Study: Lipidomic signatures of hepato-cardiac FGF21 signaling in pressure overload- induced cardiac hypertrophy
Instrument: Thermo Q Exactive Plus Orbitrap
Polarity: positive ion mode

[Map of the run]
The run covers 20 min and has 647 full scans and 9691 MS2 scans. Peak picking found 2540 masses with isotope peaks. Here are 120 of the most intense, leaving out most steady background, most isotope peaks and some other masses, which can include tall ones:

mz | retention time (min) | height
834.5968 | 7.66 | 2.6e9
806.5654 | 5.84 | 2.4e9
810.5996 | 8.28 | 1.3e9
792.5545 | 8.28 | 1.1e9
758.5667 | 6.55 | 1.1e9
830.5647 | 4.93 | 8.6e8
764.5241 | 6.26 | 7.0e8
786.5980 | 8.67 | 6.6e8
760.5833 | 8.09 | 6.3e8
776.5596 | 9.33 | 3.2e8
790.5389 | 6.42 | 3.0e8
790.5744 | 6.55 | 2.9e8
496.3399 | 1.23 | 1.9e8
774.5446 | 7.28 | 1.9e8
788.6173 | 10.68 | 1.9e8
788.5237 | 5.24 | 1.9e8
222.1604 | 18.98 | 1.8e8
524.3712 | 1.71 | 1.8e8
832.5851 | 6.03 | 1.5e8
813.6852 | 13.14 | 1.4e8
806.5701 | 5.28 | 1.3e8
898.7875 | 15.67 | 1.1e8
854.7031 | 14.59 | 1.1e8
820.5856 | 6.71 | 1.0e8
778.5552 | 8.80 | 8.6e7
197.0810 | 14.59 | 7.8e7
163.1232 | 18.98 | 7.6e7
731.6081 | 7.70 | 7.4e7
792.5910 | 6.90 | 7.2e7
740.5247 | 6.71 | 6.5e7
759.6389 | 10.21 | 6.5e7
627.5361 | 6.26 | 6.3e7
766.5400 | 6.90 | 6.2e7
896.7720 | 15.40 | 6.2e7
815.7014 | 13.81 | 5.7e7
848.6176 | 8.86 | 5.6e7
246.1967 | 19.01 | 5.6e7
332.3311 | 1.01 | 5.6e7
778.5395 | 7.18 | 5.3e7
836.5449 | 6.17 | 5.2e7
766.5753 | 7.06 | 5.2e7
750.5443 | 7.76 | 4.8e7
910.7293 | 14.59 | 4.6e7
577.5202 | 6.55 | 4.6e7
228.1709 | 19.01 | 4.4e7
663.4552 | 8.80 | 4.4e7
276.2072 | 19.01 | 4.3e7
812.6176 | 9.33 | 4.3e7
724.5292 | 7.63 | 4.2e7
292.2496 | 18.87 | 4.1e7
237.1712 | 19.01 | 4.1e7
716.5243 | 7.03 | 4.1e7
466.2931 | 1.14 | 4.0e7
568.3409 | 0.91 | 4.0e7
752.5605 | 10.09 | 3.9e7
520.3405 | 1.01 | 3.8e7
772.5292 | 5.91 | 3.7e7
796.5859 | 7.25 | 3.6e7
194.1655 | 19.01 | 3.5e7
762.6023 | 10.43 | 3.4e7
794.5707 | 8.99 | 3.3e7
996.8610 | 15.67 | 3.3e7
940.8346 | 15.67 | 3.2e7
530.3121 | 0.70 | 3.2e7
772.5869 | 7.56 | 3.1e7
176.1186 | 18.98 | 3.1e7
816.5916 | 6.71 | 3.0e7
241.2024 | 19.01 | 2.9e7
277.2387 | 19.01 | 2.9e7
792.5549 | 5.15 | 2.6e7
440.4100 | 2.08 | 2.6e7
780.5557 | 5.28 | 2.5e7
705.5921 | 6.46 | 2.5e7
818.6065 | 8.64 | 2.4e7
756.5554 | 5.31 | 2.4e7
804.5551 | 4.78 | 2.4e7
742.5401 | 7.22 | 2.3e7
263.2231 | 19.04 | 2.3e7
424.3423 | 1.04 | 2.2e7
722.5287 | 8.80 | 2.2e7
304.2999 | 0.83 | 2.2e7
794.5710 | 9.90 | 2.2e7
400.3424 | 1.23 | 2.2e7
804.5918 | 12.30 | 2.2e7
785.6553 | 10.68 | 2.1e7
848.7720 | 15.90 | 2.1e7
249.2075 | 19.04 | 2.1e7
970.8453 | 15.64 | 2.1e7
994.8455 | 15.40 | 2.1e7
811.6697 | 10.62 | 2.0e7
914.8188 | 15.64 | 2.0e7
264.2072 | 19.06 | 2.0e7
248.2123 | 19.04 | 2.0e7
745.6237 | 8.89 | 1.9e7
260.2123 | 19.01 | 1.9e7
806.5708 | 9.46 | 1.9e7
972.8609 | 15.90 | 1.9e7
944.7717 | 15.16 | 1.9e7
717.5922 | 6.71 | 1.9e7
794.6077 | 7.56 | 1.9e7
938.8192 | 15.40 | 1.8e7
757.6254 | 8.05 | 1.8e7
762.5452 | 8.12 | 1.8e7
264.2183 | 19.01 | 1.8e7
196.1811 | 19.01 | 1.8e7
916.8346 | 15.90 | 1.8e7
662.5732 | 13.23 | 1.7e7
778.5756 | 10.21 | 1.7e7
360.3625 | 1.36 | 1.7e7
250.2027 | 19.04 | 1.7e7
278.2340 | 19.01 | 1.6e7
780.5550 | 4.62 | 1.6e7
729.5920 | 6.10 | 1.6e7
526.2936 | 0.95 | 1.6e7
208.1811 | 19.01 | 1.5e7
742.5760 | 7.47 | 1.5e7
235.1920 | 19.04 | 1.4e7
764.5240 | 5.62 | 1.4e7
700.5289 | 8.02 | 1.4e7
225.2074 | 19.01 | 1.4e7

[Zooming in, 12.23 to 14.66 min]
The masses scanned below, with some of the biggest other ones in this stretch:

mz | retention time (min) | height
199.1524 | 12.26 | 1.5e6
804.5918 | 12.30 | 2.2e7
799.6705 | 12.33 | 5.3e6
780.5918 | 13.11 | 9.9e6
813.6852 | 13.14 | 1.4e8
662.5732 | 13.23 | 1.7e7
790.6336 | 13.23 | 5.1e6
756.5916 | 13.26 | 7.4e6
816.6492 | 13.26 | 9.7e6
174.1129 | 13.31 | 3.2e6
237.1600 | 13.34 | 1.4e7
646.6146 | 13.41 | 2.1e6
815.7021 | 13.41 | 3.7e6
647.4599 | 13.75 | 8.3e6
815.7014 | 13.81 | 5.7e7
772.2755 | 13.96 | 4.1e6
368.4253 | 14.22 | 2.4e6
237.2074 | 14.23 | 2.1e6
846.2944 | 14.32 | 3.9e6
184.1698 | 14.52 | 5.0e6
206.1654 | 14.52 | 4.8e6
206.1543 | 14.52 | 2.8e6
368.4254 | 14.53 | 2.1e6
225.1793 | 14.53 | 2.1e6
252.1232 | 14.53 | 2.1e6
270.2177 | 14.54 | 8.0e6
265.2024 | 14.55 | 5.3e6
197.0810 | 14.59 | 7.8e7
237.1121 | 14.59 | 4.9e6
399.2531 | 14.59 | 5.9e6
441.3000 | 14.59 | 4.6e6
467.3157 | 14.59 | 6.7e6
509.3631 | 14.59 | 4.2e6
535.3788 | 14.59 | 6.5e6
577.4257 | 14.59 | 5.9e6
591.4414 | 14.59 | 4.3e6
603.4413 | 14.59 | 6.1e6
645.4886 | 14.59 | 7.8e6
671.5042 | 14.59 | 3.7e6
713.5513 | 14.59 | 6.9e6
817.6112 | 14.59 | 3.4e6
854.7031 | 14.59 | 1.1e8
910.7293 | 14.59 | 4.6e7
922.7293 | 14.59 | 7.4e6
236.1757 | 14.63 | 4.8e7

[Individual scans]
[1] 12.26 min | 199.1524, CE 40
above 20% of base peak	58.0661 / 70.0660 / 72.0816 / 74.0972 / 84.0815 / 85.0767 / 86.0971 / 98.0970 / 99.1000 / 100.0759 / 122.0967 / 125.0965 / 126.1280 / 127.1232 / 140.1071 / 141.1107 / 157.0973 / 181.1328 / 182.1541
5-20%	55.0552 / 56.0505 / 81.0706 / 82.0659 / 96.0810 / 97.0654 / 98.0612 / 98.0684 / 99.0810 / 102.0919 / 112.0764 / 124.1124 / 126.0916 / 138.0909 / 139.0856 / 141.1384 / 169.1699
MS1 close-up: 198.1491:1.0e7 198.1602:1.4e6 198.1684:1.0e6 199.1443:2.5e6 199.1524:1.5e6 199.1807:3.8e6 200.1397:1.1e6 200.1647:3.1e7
Ion formula C11H20NO2+; adduct and structure open. The selected precursor is its M+1 isotope peak. Estimated probability 0.95. The spectrum may be mixed.

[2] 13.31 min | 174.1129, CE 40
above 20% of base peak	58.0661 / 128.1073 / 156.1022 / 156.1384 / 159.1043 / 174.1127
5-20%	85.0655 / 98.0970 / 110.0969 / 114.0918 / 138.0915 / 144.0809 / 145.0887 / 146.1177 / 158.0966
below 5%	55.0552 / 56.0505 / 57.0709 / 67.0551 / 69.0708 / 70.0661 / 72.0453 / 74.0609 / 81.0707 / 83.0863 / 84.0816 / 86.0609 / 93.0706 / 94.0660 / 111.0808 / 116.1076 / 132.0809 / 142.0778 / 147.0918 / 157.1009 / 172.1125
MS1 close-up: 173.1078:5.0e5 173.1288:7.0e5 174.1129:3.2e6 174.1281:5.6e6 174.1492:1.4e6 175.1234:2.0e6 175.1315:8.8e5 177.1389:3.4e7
C8H16NO3+; most likely C8H15NO3 as [M+H]+. No structure assigned. The spectrum may be mixed.

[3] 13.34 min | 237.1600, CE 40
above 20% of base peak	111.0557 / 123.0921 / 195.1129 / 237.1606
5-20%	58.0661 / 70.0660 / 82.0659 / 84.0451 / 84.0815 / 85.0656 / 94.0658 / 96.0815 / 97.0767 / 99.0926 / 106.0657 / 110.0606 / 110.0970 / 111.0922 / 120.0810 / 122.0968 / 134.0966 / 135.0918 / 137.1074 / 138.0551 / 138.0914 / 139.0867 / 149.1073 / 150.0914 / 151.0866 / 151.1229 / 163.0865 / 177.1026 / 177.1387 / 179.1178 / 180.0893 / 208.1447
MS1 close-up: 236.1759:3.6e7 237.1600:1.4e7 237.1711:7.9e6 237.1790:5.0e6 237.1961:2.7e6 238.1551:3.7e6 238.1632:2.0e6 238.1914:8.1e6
Ion formula C13H21N2O2+; adduct and structure open. This ion alone may not settle the call. Estimated probability 0.96. The spectrum may be mixed.
Fragment ions:
  58.0661 = C3H8N+ (loss of C10H13NO2)
  70.0660 = C4H8N+ (loss of C9H13NO2)
  82.0659 = C5H8N+ (loss of C8H13NO2)
  84.0451 = C4H6NO+ (loss of C9H15NO)
  84.0815 = C5H10N+ (loss of C8H11NO2)
  85.0656 = C5H9O+ (loss of C8H12N2O)
  94.0658 = C6H8N+ (loss of C7H13NO2)
  96.0815 = C6H10N+ (loss of C7H11NO2)
  97.0767 = C5H9N2+ (loss of C8H12O2)
  99.0926 = C5H11N2+ (loss of C8H10O2)
  106.0657 = C7H8N+ (loss of C6H13NO2)
  110.0606 = C6H8NO+ (loss of C7H13NO)
  110.0970 = C7H12N+ (loss of C6H9NO2)
  111.0557 = C5H7N2O+ (loss of C8H14O)
  111.0922 = C6H11N2+ (loss of C7H10O2)
  123.0921 = C7H11N2+ (loss of C6H10O2)
  137.1074 = C8H13N2+ (loss of C5H8O2)
  138.0551 = C7H8NO2+ (loss of C6H13N)
  138.0914 = C8H12NO+ (loss of C5H9NO)
  139.0867 = C7H11N2O+ (loss of C6H10O)
  149.1073 = C9H13N2+ (loss of C4H8O2)
  150.0914 = C9H12NO+ (loss of C4H9NO)
  151.0866 = C8H11N2O+ (loss of C5H10O)
  151.1229 = C9H15N2+ (loss of C4H6O2)
  177.1026 = C10H13N2O+ (loss of C3H8O)
  177.1387 = C11H17N2+ (loss of C2H4O2)
  237.1606 = C13H21N2O2+ (precursor)

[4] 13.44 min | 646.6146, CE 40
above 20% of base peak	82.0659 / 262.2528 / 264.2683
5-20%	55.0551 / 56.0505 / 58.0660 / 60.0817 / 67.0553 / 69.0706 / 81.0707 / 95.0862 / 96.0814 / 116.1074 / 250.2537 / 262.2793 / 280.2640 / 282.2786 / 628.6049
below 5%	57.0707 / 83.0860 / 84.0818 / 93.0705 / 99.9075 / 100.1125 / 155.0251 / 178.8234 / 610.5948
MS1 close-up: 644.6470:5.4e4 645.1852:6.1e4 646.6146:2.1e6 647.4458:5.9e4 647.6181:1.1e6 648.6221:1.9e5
Ion formula C42H80NO3+; adduct and structure open.

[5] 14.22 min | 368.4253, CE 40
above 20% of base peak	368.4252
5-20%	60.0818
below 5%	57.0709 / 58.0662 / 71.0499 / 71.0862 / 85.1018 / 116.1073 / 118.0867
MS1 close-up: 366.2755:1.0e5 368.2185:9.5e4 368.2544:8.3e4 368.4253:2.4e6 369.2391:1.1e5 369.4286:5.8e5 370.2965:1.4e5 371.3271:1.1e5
Likely docosyl(trimethyl)azanium, CCCCCCCCCCCCCCCCCCCCCC[N+](C)(C)C or a close isomer (C25H54N, [M]+). Estimated probability 0.78. Class: Organonitrogen compounds.
Fragment ions:
  57.0709 = C4H9+
  58.0662 = C3H8N+
  60.0818 = C3H10N+
  71.0862 = C5H11+
  368.4252 = C25H54N+ (precursor)

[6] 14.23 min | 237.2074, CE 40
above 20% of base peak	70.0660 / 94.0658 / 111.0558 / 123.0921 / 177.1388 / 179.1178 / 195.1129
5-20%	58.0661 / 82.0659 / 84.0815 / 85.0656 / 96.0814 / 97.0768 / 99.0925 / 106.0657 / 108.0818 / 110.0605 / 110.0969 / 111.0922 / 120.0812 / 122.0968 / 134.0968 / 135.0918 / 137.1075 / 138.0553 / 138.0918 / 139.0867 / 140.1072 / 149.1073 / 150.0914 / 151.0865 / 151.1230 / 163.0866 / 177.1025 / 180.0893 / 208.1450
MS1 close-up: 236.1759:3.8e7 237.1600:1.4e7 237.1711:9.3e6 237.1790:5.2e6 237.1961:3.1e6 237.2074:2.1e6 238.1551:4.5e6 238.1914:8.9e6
Ion formula probably C13H25N4+. This ion alone may not settle the call. Estimated probability 0.87. The spectrum may be mixed.
Fragment ions:
  58.0661 = C3H8N+ (loss of C10H17N3)
  70.0660 = C4H8N+ (loss of C9H17N3)
  82.0659 = C5H8N+ (loss of C8H17N3)
  84.0815 = C5H10N+ (loss of C8H15N3)
  94.0658 = C6H8N+ (loss of C7H17N3)
  96.0814 = C6H10N+ (loss of C7H15N3)
  97.0768 = C5H9N2+ (loss of C8H16N2)
  99.0925 = C5H11N2+ (loss of C8H14N2)
  106.0657 = C7H8N+ (loss of C6H17N3)
  108.0818 = C7H10N+ (loss of C6H15N3)
  110.0969 = C7H12N+ (loss of C6H13N3)
  111.0922 = C6H11N2+ (loss of C7H14N2)
  123.0921 = C7H11N2+ (loss of C6H14N2)
  137.1075 = C8H13N2+ (loss of C5H12N2)
  138.0918 = C6H10N4+•
  149.1073 = C9H13N2+ (loss of C4H12N2)
  151.1230 = C9H15N2+ (loss of C4H10N2)
  177.1388 = C11H17N2+ (loss of C2H8N2)

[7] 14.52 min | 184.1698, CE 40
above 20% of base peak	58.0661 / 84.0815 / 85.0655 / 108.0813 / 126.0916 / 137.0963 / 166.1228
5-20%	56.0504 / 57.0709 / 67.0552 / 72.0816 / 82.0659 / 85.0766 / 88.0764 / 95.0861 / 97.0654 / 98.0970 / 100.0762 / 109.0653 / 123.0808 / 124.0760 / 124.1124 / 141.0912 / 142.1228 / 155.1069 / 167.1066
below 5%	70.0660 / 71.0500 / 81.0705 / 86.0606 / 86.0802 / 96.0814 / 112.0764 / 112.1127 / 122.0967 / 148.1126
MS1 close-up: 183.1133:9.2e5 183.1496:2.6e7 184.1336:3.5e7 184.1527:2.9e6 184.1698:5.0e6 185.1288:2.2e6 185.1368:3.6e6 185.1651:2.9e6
Ion formula probably C11H22NO+. This spectrum alone may not be enough to confirm it. Estimated probability 0.66. The spectrum may be mixed.
Fragment ions:
  56.0504 = C3H6N+ (loss of C8H16O)
  57.0709 = C4H9+ (loss of C7H13NO)
  58.0661 = C3H8N+ (loss of C8H14O)
  67.0552 = C5H7+ (loss of C6H15NO)
  70.0660 = C4H8N+ (loss of C7H14O)
  71.0500 = C4H7O+ (loss of C7H15N)
  72.0816 = C4H10N+ (loss of C7H12O)
  82.0659 = C5H8N+ (loss of C6H14O)
  84.0815 = C5H10N+ (loss of C6H12O)
  85.0655 = C5H9O+ (loss of C6H13N)
  88.0764 = C4H10NO+ (loss of C7H12)
  95.0861 = C7H11+ (loss of C4H11NO)
  96.0814 = C6H10N+ (loss of C5H12O)
  97.0654 = C6H9O+ (loss of C5H13N)
  98.0970 = C6H12N+ (loss of C5H10O)
  100.0762 = C5H10NO+ (loss of C6H12)
  124.1124 = C8H14N+ (loss of C3H8O)
  126.0916 = C7H12NO+ (loss of C4H10)
  142.1228 = C8H16NO+ (loss of C3H6)

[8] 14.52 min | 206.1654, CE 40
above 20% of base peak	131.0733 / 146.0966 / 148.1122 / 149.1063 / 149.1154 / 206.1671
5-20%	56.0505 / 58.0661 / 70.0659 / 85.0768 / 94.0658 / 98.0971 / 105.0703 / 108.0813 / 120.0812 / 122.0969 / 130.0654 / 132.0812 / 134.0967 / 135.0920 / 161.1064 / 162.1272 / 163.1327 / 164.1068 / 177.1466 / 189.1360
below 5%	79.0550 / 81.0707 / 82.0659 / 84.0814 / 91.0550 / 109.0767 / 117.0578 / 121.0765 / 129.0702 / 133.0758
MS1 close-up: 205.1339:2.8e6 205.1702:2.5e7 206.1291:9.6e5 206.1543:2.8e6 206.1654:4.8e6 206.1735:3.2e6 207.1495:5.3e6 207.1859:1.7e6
Ion formula probably C12H20N3+. This ion alone may not settle the call. Estimated probability 0.86. The spectrum may be mixed.
Fragment ions:
  56.0505 = C3H6N+ (loss of C9H14N2)
  58.0661 = C3H8N+ (loss of C9H12N2)
  70.0659 = C4H8N+ (loss of C8H12N2)
  79.0550 = C6H7+ (loss of C6H13N3)
  81.0707 = C6H9+ (loss of C6H11N3)
  82.0659 = C5H8N+ (loss of C7H12N2)
  84.0814 = C5H10N+ (loss of C7H10N2)
  85.0768 = C4H9N2+ (loss of C8H11N)
  91.0550 = C7H7+ (loss of C5H13N3)
  94.0658 = C6H8N+ (loss of C6H12N2)
  98.0971 = C6H12N+ (loss of C6H8N2)
  105.0703 = C8H9+ (loss of C4H11N3)
  108.0813 = C7H10N+ (loss of C5H10N2)
  109.0767 = C6H9N2+ (loss of C6H11N)
  121.0765 = C7H9N2+ (loss of C5H11N)
  131.0733 = C9H9N+•
  132.0812 = C9H10N+ (loss of C3H10N2)
  146.0966 = C10H12N+ (loss of C2H8N2)
  148.1122 = C10H14N+ (loss of C2H6N2)
  206.1671 = C12H20N3+ (precursor)

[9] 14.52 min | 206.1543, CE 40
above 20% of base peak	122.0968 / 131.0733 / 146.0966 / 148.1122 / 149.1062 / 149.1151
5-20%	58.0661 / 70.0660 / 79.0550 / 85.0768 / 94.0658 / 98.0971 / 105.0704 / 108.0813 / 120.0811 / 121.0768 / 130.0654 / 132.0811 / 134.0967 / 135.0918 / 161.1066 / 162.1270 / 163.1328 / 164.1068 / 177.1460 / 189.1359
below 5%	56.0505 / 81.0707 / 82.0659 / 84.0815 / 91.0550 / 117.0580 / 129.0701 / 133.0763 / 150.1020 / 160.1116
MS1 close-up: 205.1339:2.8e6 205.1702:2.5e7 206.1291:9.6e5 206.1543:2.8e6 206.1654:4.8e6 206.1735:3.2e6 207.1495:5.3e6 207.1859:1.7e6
C13H20NO+; most likely C13H19NO as [M+H]+. No structure assigned. Estimated probability 0.76. The spectrum may be mixed.
Fragment ions:
  56.0505 = C3H6N+ (loss of C10H14O)
  58.0661 = C3H8N+ (loss of C10H12O)
  70.0660 = C4H8N+ (loss of C9H12O)
  79.0550 = C6H7+ (loss of C7H13NO)
  81.0707 = C6H9+ (loss of C7H11NO)
  82.0659 = C5H8N+ (loss of C8H12O)
  84.0815 = C5H10N+ (loss of C8H10O)
  91.0550 = C7H7+ (loss of C6H13NO)
  94.0658 = C6H8N+ (loss of C7H12O)
  98.0971 = C6H12N+ (loss of C7H8O)
  105.0704 = C8H9+ (loss of C5H11NO)
  108.0813 = C7H10N+ (loss of C6H10O)
  129.0701 = C10H9+
  131.0733 = C9H9N+•
  132.0811 = C9H10N+ (loss of C4H10O)
  146.0966 = C10H12N+ (loss of C3H8O)
  148.1122 = C10H14N+ (loss of C3H6O)
Chance of each structure for C13H19NO [M+H]+:
  0.41 CC(=O)CC(C)NCCc1ccccc1
  0.59 other

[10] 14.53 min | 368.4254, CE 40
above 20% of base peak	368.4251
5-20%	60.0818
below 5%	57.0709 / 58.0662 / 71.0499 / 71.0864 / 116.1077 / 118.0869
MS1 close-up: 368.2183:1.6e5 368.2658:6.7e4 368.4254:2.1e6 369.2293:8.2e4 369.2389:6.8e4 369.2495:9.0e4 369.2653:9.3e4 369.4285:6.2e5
Likely docosyl(trimethyl)azanium, CCCCCCCCCCCCCCCCCCCCCC[N+](C)(C)C or a close isomer (C25H54N, [M]+). Estimated probability 0.78. Class: Organonitrogen compounds.
Fragment ions:
  57.0709 = C4H9+
  58.0662 = C3H8N+
  60.0818 = C3H10N+
  71.0864 = C5H11+
  368.4251 = C25H54N+ (precursor)

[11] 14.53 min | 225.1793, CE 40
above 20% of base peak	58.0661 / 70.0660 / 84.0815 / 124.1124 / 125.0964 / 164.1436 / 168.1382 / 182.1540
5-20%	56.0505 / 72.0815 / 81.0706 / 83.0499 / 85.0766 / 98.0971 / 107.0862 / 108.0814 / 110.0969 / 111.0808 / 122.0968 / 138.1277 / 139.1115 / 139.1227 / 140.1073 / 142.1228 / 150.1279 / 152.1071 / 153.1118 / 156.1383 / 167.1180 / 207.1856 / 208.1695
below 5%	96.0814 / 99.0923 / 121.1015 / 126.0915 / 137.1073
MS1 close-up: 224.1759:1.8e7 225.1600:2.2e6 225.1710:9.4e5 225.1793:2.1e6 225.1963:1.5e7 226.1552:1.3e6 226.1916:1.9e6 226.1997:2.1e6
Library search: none. Formula: undetermined. The spectrum may be mixed.

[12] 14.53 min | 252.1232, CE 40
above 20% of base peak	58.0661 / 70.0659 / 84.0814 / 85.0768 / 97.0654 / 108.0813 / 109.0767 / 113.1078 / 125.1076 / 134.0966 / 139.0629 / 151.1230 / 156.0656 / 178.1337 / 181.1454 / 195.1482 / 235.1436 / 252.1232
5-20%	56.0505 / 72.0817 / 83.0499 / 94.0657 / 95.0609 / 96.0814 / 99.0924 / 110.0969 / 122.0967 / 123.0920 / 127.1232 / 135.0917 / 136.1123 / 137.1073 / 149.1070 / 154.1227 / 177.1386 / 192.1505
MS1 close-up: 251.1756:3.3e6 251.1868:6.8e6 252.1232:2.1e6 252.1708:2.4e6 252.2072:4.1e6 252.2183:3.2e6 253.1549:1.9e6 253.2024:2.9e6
Ion formula probably C13H18NO4+. This spectrum alone may not be enough to confirm it. Estimated probability 0.74. The spectrum may be mixed.
Fragment ions:
  56.0505 = C3H6N+ (loss of C10H12O4)
  58.0661 = C3H8N+ (loss of C10H10O4)
  70.0659 = C4H8N+ (loss of C9H10O4)
  72.0817 = C4H10N+ (loss of C9H8O4)
  83.0499 = C5H7O+ (loss of C8H11NO3)
  84.0814 = C5H10N+ (loss of C8H8O4)
  94.0657 = C6H8N+ (loss of C7H10O4)
  96.0814 = C6H10N+ (loss of C7H8O4)
  97.0654 = C6H9O+ (loss of C7H9NO3)
  108.0813 = C7H10N+ (loss of C6H8O4)
  110.0969 = C7H12N+ (loss of C6H6O4)
  136.1123 = C9H14N+ (loss of C4H4O4)
  139.0629 = C7H9NO2+•
  154.1227 = C9H16NO+ (loss of C4H2O3)
  156.0656 = C7H10NO3+ (loss of C6H8O)
  252.1232 = C13H18NO4+ (precursor)

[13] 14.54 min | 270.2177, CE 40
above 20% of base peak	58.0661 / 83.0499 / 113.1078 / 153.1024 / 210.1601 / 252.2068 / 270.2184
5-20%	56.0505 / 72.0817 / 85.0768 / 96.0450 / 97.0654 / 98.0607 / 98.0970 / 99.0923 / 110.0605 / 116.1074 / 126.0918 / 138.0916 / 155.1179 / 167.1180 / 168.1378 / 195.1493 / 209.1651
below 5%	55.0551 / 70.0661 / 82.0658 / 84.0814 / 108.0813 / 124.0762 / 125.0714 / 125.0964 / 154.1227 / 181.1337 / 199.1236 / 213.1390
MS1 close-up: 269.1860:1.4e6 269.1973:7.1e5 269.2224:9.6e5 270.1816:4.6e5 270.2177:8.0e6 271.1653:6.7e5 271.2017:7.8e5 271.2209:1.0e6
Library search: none. Formula: undetermined. Fragments with one fitting formula: 126.0918 C7H12NO+, 125.0964 C8H13O+, 125.0714 C6H9N2O+, 124.0762 C7H10NO+, 116.1074 C6H14NO+, 113.1078 C6H13N2+, 110.0605 C6H8NO+, 108.0813 C7H10N+, 99.0923 C5H11N2+, 98.0970 C6H12N+, 98.0607 C5H8NO+, 97.0654 C6H9O+, 96.0450 C5H6NO+, 85.0768 C4H9N2+, 84.0814 C5H10N+, 83.0499 C5H7O+, 82.0658 C5H8N+, 72.0817 C4H10N+, 70.0661 C4H8N+, 55.0551 C4H7+.

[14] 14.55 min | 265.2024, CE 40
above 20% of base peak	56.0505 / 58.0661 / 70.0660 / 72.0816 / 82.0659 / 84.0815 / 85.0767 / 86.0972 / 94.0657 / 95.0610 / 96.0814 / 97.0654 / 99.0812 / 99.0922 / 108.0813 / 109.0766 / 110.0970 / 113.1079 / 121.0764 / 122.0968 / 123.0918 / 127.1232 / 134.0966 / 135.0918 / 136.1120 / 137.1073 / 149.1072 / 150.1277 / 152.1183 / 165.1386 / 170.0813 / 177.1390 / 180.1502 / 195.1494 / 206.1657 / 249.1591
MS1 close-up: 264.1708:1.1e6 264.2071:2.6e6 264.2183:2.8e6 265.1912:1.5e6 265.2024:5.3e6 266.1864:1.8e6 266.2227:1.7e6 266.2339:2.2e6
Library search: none. Formula: undetermined. Fragments with one fitting formula: 127.1232 C7H15N2+, 123.0918 C7H11N2+, 121.0764 C7H9N2+, 113.1079 C6H13N2+, 110.0970 C7H12N+, 109.0766 C6H9N2+, 108.0813 C7H10N+, 99.0922 C5H11N2+, 96.0814 C6H10N+, 95.0610 C5H7N2+, 94.0657 C6H8N+, 86.0972 C5H12N+, 85.0767 C4H9N2+, 84.0815 C5H10N+, 82.0659 C5H8N+, 72.0816 C4H10N+, 70.0660 C4H8N+.

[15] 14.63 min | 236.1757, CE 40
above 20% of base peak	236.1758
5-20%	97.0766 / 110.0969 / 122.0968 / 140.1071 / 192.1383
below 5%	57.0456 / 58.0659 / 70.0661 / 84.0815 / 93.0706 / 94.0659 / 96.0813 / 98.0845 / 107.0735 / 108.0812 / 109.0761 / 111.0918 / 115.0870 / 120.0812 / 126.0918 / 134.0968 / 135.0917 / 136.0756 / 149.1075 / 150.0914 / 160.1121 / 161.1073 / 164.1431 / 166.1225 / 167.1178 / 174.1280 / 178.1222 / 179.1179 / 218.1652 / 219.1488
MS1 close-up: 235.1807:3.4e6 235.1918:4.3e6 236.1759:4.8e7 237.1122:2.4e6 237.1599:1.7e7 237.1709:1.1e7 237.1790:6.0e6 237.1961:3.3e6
Ion formula probably C13H22N3O+. This ion alone may not settle the call. Estimated probability 0.80.
Fragment ions:
  57.0456 = C2H5N2+ (loss of C11H17NO)
  58.0659 = C3H8N+ (loss of C10H14N2O)
  70.0661 = C4H8N+ (loss of C9H14N2O)
  84.0815 = C5H10N+ (loss of C8H12N2O)
  93.0706 = C7H9+ (loss of C6H13N3O)
  94.0659 = C6H8N+ (loss of C7H14N2O)
  96.0813 = C6H10N+ (loss of C7H12N2O)
  97.0766 = C5H9N2+ (loss of C8H13NO)
  107.0735 = C7H9N+•
  108.0812 = C7H10N+ (loss of C6H12N2O)
  110.0969 = C7H12N+ (loss of C6H10N2O)
  111.0918 = C6H11N2+ (loss of C7H11NO)
  115.0870 = C5H11N2O+ (loss of C8H11N)
  126.0918 = C7H12NO+ (loss of C6H10N2)
  136.0756 = C8H10NO+ (loss of C5H12N2)
  140.1071 = C8H14NO+ (loss of C5H8N2)
  149.1075 = C9H13N2+ (loss of C4H9NO)
  150.0914 = C9H12NO+ (loss of C4H10N2)
  160.1121 = C11H14N+ (loss of C2H8N2O)
  161.1073 = C10H13N2+ (loss of C3H9NO)
  174.1280 = C12H16N+ (loss of CH6N2O)
  236.1758 = C13H22N3O+ (precursor)

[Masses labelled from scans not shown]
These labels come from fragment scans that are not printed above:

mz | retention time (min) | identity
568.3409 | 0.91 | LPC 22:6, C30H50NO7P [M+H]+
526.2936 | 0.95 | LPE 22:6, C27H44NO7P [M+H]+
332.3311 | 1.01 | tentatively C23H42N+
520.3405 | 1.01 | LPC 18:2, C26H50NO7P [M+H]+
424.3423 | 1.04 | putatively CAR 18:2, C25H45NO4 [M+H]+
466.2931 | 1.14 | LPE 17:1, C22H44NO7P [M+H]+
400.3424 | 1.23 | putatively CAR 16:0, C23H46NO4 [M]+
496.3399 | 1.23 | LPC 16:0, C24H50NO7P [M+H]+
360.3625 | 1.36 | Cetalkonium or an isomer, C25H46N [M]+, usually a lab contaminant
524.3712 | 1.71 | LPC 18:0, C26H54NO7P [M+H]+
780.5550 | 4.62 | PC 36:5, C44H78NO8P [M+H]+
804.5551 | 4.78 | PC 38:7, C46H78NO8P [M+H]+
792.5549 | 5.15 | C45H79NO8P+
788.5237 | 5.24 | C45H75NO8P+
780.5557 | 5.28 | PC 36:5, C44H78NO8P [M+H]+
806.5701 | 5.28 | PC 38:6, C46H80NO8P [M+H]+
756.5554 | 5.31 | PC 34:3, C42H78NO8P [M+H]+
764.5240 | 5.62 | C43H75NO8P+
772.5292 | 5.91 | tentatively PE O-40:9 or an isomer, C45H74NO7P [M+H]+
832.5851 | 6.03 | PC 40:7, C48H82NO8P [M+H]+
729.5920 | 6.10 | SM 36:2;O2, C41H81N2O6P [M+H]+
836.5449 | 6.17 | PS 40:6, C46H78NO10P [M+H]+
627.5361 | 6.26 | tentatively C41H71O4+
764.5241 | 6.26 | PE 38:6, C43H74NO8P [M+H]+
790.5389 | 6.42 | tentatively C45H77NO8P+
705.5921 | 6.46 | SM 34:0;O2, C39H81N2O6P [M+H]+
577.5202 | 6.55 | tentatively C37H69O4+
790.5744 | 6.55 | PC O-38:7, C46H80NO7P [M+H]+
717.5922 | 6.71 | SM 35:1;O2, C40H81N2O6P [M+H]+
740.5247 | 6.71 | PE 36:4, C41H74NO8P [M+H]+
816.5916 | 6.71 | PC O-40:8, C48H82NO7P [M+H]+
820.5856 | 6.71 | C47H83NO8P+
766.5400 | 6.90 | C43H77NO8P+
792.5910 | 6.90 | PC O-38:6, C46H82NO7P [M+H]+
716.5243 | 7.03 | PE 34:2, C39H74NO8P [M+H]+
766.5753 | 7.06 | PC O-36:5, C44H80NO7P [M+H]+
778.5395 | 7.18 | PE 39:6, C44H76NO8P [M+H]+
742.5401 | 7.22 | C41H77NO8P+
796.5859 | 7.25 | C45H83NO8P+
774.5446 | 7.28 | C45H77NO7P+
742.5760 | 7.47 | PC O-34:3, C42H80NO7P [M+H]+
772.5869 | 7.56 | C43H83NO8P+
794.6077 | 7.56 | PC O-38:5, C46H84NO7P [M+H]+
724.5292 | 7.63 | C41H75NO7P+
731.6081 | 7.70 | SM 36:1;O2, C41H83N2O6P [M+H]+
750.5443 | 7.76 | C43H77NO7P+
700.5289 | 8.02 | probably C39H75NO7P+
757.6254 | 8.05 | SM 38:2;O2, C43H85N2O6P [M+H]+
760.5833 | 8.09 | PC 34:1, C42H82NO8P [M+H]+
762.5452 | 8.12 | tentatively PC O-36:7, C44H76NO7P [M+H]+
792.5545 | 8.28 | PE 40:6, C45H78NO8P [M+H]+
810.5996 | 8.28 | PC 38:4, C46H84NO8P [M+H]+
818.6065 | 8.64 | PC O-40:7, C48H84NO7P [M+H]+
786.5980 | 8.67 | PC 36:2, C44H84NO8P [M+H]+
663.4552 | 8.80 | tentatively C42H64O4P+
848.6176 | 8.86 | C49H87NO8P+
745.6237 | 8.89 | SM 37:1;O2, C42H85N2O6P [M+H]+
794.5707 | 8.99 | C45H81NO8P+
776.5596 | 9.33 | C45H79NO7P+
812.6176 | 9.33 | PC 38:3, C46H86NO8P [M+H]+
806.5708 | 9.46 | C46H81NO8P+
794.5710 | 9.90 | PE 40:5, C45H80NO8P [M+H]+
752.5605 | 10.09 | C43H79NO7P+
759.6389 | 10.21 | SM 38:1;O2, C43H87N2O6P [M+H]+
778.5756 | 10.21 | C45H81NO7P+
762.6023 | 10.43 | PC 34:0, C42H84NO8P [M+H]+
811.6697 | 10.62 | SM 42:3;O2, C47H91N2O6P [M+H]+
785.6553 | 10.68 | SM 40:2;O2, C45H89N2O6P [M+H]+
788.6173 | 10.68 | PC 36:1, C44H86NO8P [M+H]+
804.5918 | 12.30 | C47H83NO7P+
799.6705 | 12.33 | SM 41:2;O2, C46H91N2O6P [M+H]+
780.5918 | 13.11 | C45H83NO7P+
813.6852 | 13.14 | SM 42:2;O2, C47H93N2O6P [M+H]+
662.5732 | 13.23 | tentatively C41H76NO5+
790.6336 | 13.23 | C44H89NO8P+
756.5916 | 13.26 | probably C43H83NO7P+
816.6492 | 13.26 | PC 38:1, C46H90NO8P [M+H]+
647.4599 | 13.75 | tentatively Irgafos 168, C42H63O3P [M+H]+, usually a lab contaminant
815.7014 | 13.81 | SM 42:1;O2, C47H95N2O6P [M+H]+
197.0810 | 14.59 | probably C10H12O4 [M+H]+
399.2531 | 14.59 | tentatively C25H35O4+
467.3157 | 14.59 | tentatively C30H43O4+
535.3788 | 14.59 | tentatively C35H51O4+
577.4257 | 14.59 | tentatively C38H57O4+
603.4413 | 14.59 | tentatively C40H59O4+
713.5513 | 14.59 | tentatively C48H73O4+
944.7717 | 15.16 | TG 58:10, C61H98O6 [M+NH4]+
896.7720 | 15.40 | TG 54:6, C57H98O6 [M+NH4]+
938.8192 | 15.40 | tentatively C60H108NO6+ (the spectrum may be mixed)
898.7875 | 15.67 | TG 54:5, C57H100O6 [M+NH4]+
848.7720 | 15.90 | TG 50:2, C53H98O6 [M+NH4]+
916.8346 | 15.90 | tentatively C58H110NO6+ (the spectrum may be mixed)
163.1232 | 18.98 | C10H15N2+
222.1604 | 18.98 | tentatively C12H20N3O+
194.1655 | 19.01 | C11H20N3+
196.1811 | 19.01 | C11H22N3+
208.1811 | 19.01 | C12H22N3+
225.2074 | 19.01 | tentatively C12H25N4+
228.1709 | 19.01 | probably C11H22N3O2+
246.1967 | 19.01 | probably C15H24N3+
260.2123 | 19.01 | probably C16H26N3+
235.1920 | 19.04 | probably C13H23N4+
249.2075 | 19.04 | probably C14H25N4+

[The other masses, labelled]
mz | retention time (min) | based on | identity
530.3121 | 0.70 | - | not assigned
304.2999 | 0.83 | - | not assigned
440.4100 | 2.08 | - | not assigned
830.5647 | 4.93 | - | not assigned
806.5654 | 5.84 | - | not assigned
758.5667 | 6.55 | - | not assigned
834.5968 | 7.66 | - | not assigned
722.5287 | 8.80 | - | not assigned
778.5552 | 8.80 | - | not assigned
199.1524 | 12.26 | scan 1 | perhaps an isotope peak of C11H20NO2+
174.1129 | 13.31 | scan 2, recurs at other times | probably C8H15NO3 [M+H]+ (the spectrum may be mixed) (perhaps background, or a peak's tail)
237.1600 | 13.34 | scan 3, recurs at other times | probably C13H21N2O2+ (the spectrum may be mixed) (perhaps background, or a peak's tail)
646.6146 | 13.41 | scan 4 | probably C42H80NO3+
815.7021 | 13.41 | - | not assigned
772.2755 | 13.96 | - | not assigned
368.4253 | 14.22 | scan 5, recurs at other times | likely docosyl(trimethyl)azanium or an isomer, C25H54N [M]+, usually a lab contaminant (perhaps background, or a peak's tail)
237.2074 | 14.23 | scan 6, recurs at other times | tentatively C13H25N4+ (the spectrum may be mixed) (perhaps background, or a peak's tail)
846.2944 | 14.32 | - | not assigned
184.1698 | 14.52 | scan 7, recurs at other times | tentatively C11H22NO+ (the spectrum may be mixed) (perhaps background, or a peak's tail)
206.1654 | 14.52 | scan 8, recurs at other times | tentatively C12H20N3+ (the spectrum may be mixed) (perhaps background, or a peak's tail)
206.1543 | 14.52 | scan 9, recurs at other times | probably C13H19NO [M+H]+ (the spectrum may be mixed) (perhaps background, or a peak's tail)
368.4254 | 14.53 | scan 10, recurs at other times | likely docosyl(trimethyl)azanium or an isomer, C25H54N [M]+, usually a lab contaminant (perhaps background, or a peak's tail)
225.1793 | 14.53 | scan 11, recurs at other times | not assigned (perhaps background, or a peak's tail)
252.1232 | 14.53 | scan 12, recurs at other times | tentatively C13H18NO4+ (the spectrum may be mixed) (perhaps background, or a peak's tail)
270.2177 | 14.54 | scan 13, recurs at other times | not assigned (perhaps background, or a peak's tail)
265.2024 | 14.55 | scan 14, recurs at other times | not assigned (perhaps background, or a peak's tail)
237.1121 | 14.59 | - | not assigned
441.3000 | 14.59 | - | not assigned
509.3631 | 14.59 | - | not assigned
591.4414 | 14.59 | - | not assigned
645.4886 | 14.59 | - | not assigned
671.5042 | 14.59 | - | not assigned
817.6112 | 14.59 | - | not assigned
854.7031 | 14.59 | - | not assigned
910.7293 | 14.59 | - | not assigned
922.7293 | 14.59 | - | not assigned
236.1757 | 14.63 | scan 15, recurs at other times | tentatively C13H22N3O+ (perhaps background, or a peak's tail)
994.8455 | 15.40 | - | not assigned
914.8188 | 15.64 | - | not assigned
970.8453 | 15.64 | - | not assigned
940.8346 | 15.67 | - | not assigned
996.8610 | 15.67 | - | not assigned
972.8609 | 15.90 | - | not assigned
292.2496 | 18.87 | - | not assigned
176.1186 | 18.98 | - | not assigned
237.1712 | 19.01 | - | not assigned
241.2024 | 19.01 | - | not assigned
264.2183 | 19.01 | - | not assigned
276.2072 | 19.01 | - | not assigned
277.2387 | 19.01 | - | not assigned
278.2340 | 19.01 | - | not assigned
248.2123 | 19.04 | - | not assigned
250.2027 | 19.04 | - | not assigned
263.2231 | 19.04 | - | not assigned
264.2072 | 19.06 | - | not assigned